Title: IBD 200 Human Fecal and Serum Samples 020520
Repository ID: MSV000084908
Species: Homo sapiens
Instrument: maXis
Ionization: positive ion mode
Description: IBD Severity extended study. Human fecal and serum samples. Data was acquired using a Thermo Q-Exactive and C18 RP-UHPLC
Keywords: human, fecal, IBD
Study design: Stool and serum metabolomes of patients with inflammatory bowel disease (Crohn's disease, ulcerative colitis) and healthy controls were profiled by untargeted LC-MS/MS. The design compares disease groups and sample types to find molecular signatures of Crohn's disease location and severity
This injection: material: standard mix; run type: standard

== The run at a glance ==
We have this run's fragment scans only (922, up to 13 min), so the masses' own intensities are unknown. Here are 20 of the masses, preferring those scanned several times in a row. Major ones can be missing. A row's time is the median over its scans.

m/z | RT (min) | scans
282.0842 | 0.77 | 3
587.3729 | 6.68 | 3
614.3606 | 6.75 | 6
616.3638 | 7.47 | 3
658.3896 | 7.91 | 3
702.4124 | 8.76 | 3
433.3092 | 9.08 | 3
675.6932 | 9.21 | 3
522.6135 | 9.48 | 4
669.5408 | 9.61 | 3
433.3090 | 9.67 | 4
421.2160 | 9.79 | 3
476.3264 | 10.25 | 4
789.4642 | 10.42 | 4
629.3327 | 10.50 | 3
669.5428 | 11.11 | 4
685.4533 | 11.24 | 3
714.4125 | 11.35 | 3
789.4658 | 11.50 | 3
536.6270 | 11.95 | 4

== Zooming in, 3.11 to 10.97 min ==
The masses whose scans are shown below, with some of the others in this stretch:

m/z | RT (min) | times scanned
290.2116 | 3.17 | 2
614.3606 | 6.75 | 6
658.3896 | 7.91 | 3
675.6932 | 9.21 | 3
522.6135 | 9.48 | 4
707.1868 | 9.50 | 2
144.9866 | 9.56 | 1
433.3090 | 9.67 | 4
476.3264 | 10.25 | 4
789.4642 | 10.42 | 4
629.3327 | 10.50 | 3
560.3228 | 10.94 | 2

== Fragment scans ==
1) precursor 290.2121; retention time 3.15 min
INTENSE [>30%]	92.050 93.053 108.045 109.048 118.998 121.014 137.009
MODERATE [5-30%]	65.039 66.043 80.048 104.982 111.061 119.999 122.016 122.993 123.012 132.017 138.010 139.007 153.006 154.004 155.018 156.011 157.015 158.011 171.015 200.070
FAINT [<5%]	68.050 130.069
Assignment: Best ion formula, uncertain: C18H28NO2+. Much of the strong signal is not assigned to this ion.

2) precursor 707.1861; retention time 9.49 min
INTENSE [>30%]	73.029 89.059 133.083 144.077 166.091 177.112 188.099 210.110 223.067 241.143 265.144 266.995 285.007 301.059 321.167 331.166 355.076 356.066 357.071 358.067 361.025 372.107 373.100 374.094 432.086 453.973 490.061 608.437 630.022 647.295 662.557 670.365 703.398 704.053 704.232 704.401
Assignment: Best ion formula, uncertain: C30H36NaO18+. Another ion of the same compound would help confirm this.
Peak formulas, by exact mass:
- 265.144 = C15H21O4+
- 177.112 = C8H17O4+
- 89.059 = C4H9O2+
- 73.029 = C3H5O2+

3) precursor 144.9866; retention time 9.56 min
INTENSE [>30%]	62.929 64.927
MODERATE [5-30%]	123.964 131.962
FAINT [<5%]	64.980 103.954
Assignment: Reads as inorganic or metal-containing ion.

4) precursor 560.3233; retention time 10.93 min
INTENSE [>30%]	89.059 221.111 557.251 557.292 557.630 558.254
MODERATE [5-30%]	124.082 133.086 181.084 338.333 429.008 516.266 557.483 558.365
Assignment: Best ion formula, uncertain: C32H42N5O4+.

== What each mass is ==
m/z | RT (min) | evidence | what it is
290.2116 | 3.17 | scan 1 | tentatively C18H28NO2+ (the spectrum may be mixed)
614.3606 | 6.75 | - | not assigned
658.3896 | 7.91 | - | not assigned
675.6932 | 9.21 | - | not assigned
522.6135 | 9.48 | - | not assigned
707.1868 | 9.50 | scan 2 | tentatively C30H36NaO18+
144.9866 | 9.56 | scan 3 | probably an inorganic or metal-containing ion
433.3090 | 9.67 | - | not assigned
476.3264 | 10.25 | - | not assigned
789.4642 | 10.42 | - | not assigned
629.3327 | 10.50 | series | likely an ethoxylated polymer, one of a series 44.026 Da apart in neutral mass
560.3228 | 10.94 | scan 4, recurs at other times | tentatively C32H42N5O4+ (perhaps background, or a peak's tail)